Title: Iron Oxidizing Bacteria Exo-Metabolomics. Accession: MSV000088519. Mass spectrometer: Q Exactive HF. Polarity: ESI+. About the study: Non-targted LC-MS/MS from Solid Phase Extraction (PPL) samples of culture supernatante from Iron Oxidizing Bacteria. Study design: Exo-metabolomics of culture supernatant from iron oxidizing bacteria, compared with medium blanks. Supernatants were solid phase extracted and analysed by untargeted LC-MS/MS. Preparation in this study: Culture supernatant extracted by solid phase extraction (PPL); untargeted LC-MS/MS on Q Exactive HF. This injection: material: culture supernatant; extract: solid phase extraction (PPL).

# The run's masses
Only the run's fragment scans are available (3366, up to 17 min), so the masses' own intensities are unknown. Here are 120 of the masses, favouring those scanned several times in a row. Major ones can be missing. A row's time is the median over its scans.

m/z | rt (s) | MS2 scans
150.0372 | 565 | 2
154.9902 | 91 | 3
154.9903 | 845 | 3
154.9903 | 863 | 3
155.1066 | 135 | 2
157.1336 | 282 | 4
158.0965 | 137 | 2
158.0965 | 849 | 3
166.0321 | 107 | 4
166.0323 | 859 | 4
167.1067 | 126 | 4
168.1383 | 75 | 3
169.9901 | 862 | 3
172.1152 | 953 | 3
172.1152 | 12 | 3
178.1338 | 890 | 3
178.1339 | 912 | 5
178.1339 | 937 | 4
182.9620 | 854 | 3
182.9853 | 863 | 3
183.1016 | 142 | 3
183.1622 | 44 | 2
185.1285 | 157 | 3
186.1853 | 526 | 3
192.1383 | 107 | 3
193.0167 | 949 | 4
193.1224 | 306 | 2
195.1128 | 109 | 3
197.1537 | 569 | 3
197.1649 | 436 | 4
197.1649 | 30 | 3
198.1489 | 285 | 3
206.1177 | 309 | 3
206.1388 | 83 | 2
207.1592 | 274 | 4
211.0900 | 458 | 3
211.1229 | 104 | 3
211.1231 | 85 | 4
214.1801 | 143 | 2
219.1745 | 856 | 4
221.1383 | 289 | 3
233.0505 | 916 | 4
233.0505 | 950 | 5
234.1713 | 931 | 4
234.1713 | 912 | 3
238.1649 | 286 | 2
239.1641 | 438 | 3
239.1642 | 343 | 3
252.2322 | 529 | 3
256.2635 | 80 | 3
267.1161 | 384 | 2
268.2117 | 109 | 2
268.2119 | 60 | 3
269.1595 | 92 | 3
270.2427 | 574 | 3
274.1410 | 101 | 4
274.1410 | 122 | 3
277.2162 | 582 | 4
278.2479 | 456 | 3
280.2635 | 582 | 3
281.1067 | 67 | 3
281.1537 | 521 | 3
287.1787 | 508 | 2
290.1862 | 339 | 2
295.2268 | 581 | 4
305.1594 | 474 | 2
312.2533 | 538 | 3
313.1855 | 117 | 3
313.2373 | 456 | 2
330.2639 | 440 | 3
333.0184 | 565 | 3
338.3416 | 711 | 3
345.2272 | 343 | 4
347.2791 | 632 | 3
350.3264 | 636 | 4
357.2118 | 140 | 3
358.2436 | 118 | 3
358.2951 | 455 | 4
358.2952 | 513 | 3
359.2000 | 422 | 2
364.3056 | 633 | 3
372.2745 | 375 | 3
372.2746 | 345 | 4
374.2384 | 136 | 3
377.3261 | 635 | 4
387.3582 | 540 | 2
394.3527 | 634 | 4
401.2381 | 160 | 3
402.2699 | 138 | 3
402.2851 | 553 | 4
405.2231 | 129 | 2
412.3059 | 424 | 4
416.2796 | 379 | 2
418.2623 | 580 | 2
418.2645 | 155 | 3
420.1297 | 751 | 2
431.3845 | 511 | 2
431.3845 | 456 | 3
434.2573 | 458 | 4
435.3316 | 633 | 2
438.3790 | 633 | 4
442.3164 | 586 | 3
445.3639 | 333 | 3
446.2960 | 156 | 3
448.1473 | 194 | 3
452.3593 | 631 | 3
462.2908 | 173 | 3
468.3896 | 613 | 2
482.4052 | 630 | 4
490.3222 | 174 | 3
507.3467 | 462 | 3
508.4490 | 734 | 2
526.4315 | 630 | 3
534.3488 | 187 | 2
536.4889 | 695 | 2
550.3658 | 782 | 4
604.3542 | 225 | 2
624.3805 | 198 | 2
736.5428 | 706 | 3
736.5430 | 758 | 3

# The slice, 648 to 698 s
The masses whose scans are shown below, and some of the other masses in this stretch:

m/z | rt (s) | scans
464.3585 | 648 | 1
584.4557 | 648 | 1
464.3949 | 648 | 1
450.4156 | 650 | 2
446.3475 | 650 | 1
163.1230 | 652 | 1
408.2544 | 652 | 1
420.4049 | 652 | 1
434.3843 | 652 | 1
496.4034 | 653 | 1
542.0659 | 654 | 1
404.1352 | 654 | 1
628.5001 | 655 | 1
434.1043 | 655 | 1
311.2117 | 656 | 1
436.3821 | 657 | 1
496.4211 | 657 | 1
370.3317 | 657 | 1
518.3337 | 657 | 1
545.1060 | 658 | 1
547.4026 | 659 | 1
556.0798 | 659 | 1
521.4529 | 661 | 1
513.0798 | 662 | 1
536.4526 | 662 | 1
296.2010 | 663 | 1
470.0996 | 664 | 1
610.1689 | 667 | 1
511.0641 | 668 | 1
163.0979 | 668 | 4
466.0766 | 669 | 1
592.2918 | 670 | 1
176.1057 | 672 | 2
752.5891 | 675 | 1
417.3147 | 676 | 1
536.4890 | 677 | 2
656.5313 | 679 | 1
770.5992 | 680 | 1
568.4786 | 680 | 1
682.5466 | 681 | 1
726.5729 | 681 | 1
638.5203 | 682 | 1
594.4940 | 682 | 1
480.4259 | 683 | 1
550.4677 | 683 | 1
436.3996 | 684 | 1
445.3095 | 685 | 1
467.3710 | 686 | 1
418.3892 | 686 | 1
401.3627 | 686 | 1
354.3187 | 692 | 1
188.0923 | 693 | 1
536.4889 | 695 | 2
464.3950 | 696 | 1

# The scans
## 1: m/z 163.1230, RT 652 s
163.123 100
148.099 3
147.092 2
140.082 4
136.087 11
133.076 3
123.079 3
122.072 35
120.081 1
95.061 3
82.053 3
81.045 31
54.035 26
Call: Best ion formula, uncertain: C10H15N2+.
Fragment ions:
m/z 163.123 C10H15N2+ (precursor)
m/z 147.092 C9H11N2+ (CH4 lost)
m/z 133.076 C8H9N2+ (C2H6 lost)
m/z 95.061 C5H7N2+ (C5H8 lost)
m/z 81.045 C4H5N2+ (C6H10 lost)
m/z 54.035 C3H4N+

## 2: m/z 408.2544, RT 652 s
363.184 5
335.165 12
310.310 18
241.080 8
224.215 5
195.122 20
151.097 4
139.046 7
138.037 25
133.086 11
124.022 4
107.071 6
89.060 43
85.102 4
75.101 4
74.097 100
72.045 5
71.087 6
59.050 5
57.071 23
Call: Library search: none. No confident formula. By mass alone: 133.086 C6H13O3+, 107.071 C4H11O3+, 89.060 C4H9O2+, 74.097 C4H12N+.

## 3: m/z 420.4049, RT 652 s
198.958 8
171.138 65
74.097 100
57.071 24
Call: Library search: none. No confident formula. By mass alone: 171.138 C10H19O2+, 74.097 C4H12N+.

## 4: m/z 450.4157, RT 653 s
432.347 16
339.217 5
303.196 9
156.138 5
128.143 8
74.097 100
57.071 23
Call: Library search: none. No confident formula. By mass alone: 128.143 C8H18N+, 74.097 C4H12N+.

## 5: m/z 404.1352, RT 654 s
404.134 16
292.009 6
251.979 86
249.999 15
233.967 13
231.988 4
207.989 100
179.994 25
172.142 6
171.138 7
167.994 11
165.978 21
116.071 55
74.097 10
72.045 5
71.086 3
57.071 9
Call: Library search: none. Ranked ion formulas (unconfirmed): C21H26NO3S2+ 0.48; C20H22NO8+ 0.11. By mass alone: 116.071 C5H10NO2+, 72.045 C3H6NO+.

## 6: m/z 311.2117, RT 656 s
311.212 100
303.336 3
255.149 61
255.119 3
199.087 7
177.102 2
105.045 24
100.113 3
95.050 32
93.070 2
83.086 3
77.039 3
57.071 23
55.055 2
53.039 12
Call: Ion formula C20H27N2O+; adduct and structure open.
Fragment ions:
m/z 311.212 C20H27N2O+ (precursor)
m/z 255.149 C16H19N2O+ (C4H8 lost)
m/z 199.087 C12H11N2O+
m/z 105.045 C6H5N2+
m/z 100.113 C6H14N+
m/z 95.050 C6H7O+
m/z 83.086 C6H11+
m/z 77.039 C6H5+
m/z 57.071 C4H9+
m/z 53.039 C4H5+

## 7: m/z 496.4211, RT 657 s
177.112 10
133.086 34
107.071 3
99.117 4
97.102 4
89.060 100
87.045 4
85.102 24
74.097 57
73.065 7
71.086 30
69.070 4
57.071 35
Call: Ion formula C26H58NO7+; adduct and structure open. Likely class: Organooxygen compounds.
Fragment ions:
m/z 99.117 C7H15+
m/z 97.102 C7H13+
m/z 85.102 C6H13+
m/z 73.065 C4H9O+
m/z 71.086 C5H11+
m/z 57.071 C4H9+

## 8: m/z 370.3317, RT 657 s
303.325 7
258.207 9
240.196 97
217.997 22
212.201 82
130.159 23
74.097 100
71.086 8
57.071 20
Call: C22H44NO3+; most likely C22H43NO3 as [M+H]+. No structure assigned. Likely class: Fatty Acyls.
Fragment ions:
m/z 258.207 C14H28NO3+
m/z 240.196 C14H26NO2+
m/z 212.201 C13H26NO+
m/z 130.159 C8H20N+
m/z 74.097 C4H12N+
m/z 71.086 C5H11+
m/z 57.071 C4H9+

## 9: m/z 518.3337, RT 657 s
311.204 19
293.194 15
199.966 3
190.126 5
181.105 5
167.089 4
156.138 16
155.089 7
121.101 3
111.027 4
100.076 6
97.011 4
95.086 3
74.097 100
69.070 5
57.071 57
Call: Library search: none. No confident formula. By mass alone: 156.138 C9H18NO+, 100.076 C5H10NO+, 74.097 C4H12N+.

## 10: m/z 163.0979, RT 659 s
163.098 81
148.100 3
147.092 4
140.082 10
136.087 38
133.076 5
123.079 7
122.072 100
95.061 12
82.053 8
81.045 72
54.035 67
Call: Ion formula C8H11N4+; adduct and structure open.
Fragment ions:
m/z 163.098 C8H11N4+ (precursor)
m/z 136.087 C7H10N3+ (HCN lost)
m/z 122.072 C6H8N3+ (C2H3N lost)
m/z 95.061 C5H7N2+ (C3H4N2 lost)
m/z 81.045 C4H5N2+ (C4H6N2 lost)
m/z 54.035 C3H4N+

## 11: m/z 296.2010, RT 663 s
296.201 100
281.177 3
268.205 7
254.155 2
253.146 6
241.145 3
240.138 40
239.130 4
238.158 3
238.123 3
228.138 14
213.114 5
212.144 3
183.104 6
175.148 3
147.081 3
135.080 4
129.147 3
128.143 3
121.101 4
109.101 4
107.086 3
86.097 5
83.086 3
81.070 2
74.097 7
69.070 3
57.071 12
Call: Ion formula C20H26NO+; adduct and structure open.
Fragment ions:
m/z 296.201 C20H26NO+ (precursor)
m/z 254.155 C17H20NO+ (C3H6 lost)
m/z 240.138 C16H18NO+ (C4H8 lost)
m/z 238.123 C16H16NO+ (C4H10 lost)
m/z 228.138 C15H18NO+ (C5H8 lost)
m/z 213.114 C14H15NO+•
m/z 212.144 C15H18N+ (C5H8O lost)
m/z 183.104 C13H13N+•
m/z 175.148 C13H19+
m/z 147.081 C10H11O+
m/z 135.080 C9H11O+
m/z 128.143 C8H18N+
m/z 121.101 C9H13+
m/z 109.101 C8H13+
m/z 107.086 C8H11+
m/z 86.097 C5H12N+
m/z 83.086 C6H11+
m/z 81.070 C6H9+
m/z 74.097 C4H12N+
m/z 69.070 C5H9+
m/z 57.071 C4H9+

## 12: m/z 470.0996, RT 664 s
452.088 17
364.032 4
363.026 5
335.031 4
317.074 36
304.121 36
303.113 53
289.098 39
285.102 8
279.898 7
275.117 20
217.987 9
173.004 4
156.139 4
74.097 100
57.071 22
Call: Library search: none. No confident formula. By mass alone: 74.097 C4H12N+, 57.071 C4H9+.

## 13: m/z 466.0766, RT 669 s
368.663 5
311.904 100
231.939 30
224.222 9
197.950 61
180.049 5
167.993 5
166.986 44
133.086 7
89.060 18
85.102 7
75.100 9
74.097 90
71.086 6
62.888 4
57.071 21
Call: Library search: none. No confident formula. By mass alone: 89.060 C4H9O2+, 85.102 C6H13+, 74.097 C4H12N+.

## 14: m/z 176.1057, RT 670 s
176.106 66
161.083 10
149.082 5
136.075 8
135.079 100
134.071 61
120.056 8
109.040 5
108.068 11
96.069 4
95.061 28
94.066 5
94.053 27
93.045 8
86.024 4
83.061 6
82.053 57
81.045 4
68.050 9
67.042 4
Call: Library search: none. No confident formula. By mass alone: 161.083 C8H9N4+, 134.071 C7H8N3+, 120.056 C6H6N3+, 68.050 C4H6N+.

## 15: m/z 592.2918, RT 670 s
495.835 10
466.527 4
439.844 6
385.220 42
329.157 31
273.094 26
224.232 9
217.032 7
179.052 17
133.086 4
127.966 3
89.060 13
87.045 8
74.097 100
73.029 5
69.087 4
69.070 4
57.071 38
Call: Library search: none. No confident formula. By mass alone: 89.060 C4H9O2+, 87.045 C4H7O2+, 74.097 C4H12N+, 73.029 C3H5O2+.

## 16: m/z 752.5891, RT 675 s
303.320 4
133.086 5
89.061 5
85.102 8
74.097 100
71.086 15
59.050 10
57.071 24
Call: Best ion formula, uncertain: C40H82NO11+. The call may need more than this one scan.
Fragment ions:
m/z 85.102 C6H13+
m/z 71.086 C5H11+
m/z 59.050 C3H7O+
m/z 57.071 C4H9+

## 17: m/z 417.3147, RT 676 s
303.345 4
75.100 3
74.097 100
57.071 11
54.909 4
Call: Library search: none. Ranked ion formulas (unconfirmed): C22H45N2O3S+ 0.64. Top candidate: [M+H]+ of C22H44N2O3S. Under C22H45N2O3S+: peaks explained: 74.097 C4H12N+, 57.071 C4H9+.

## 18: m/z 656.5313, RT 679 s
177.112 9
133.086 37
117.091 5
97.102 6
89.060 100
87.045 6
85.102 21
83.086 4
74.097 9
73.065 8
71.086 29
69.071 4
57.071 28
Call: [M+NH4]+ of C34H70O10; probably CCCCCCCCCCCCCCCCOCCOCCOCCOCCOCCOCCOCCOCCOCCO or a near isomer. Likely class: Organooxygen compounds.
Fragment ions:
m/z 117.091 C6H13O2+
m/z 97.102 C7H13+
m/z 87.045 C4H7O2+
m/z 85.102 C6H13+
m/z 83.086 C6H11+
m/z 73.065 C4H9O+
m/z 71.086 C5H11+
m/z 57.071 C4H9+

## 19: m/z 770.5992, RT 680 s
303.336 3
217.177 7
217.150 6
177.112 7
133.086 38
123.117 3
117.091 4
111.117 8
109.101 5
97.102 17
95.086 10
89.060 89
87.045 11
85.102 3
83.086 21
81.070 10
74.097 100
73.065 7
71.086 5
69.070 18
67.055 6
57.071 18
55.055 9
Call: Best ion formula, uncertain: C40H84NO12+. This ion alone may not settle the call.
Fragment ions:
m/z 177.112 C8H17O4+
m/z 133.086 C6H13O3+
m/z 117.091 C6H13O2+
m/z 111.117 C8H15+
m/z 109.101 C8H13+
m/z 97.102 C7H13+
m/z 95.086 C7H11+
m/z 89.060 C4H9O2+
m/z 87.045 C4H7O2+
m/z 83.086 C6H11+
m/z 81.070 C6H9+
m/z 74.097 C4H12N+
m/z 73.065 C4H9O+
m/z 71.086 C5H11+
m/z 69.070 C5H9+
m/z 67.055 C5H7+
m/z 57.071 C4H9+
m/z 55.055 C4H7+

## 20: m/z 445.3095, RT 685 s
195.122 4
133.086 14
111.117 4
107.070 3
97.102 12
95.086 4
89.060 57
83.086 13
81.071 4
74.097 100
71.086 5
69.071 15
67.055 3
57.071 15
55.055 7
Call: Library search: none. No confident formula. By mass alone: 133.086 C6H13O3+, 97.102 C7H13+, 89.060 C4H9O2+, 83.086 C6H11+, 74.097 C4H12N+.

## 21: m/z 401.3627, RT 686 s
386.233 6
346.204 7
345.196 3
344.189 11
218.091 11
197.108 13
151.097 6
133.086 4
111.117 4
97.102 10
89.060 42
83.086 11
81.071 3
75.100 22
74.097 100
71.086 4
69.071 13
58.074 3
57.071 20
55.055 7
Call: Ion formula C24H49O4+; adduct and structure open. Some main peaks are unassigned, so the spectrum may be mixed.

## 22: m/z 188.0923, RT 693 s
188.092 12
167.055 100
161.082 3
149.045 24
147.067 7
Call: Reads as siloxane background ion.

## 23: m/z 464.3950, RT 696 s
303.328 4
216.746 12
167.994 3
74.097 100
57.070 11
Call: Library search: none. Ranked ion formulas (unconfirmed): C25H54NO6+ 0.79. By mass alone: 74.097 C4H12N+, 57.070 C4H9+.

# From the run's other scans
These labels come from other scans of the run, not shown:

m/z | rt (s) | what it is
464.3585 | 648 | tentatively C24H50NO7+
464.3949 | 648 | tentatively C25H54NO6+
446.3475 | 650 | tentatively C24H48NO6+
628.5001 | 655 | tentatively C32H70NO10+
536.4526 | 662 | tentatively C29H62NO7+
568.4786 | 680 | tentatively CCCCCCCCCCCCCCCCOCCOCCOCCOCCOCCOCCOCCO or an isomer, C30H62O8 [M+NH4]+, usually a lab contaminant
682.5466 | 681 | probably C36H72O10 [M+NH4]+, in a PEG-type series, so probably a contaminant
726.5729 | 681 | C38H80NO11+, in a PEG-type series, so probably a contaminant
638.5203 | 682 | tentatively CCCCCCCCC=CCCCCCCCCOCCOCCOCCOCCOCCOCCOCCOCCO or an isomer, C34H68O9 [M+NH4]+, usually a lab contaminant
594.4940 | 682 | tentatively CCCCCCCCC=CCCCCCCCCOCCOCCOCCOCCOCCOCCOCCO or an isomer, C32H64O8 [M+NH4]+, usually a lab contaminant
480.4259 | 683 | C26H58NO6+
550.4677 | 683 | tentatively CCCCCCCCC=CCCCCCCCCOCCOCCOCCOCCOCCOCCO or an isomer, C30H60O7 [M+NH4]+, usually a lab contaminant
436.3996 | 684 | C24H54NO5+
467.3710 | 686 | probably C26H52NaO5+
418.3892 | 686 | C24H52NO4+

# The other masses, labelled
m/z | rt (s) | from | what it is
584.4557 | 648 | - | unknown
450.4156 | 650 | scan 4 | unknown
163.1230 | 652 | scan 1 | tentatively C10H15N2+
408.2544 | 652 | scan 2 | unknown
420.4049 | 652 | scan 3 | unknown
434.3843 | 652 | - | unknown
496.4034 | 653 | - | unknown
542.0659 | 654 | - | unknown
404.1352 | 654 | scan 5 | unknown
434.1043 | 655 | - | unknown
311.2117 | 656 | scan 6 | C20H27N2O+
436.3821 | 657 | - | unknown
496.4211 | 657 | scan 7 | C26H58NO7+
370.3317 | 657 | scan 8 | probably C22H43NO3 [M+H]+
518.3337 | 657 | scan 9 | unknown
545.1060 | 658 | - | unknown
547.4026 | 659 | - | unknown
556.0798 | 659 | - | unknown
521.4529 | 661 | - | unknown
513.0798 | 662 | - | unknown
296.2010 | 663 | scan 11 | C20H26NO+
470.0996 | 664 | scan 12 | unknown
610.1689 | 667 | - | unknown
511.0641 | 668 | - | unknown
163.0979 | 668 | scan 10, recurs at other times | C8H11N4+ (perhaps background, or a peak's tail)
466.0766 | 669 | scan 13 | unknown
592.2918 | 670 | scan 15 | unknown
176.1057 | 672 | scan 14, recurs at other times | unknown (perhaps background, or a peak's tail)
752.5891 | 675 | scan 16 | tentatively C40H82NO11+
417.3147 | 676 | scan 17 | unknown
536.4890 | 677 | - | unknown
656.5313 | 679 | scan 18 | likely CCCCCCCCCCCCCCCCOCCOCCOCCOCCOCCOCCOCCOCCOCCO or an isomer, C34H70O10 [M+NH4]+, usually a lab contaminant
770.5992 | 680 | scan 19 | tentatively C40H84NO12+, in a PEG-type series, so probably a contaminant
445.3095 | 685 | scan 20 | unknown
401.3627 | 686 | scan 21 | probably C24H49O4+ (the spectrum may be mixed)
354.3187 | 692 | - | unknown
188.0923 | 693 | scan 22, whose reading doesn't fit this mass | unknown
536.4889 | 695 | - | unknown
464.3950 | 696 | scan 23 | unknown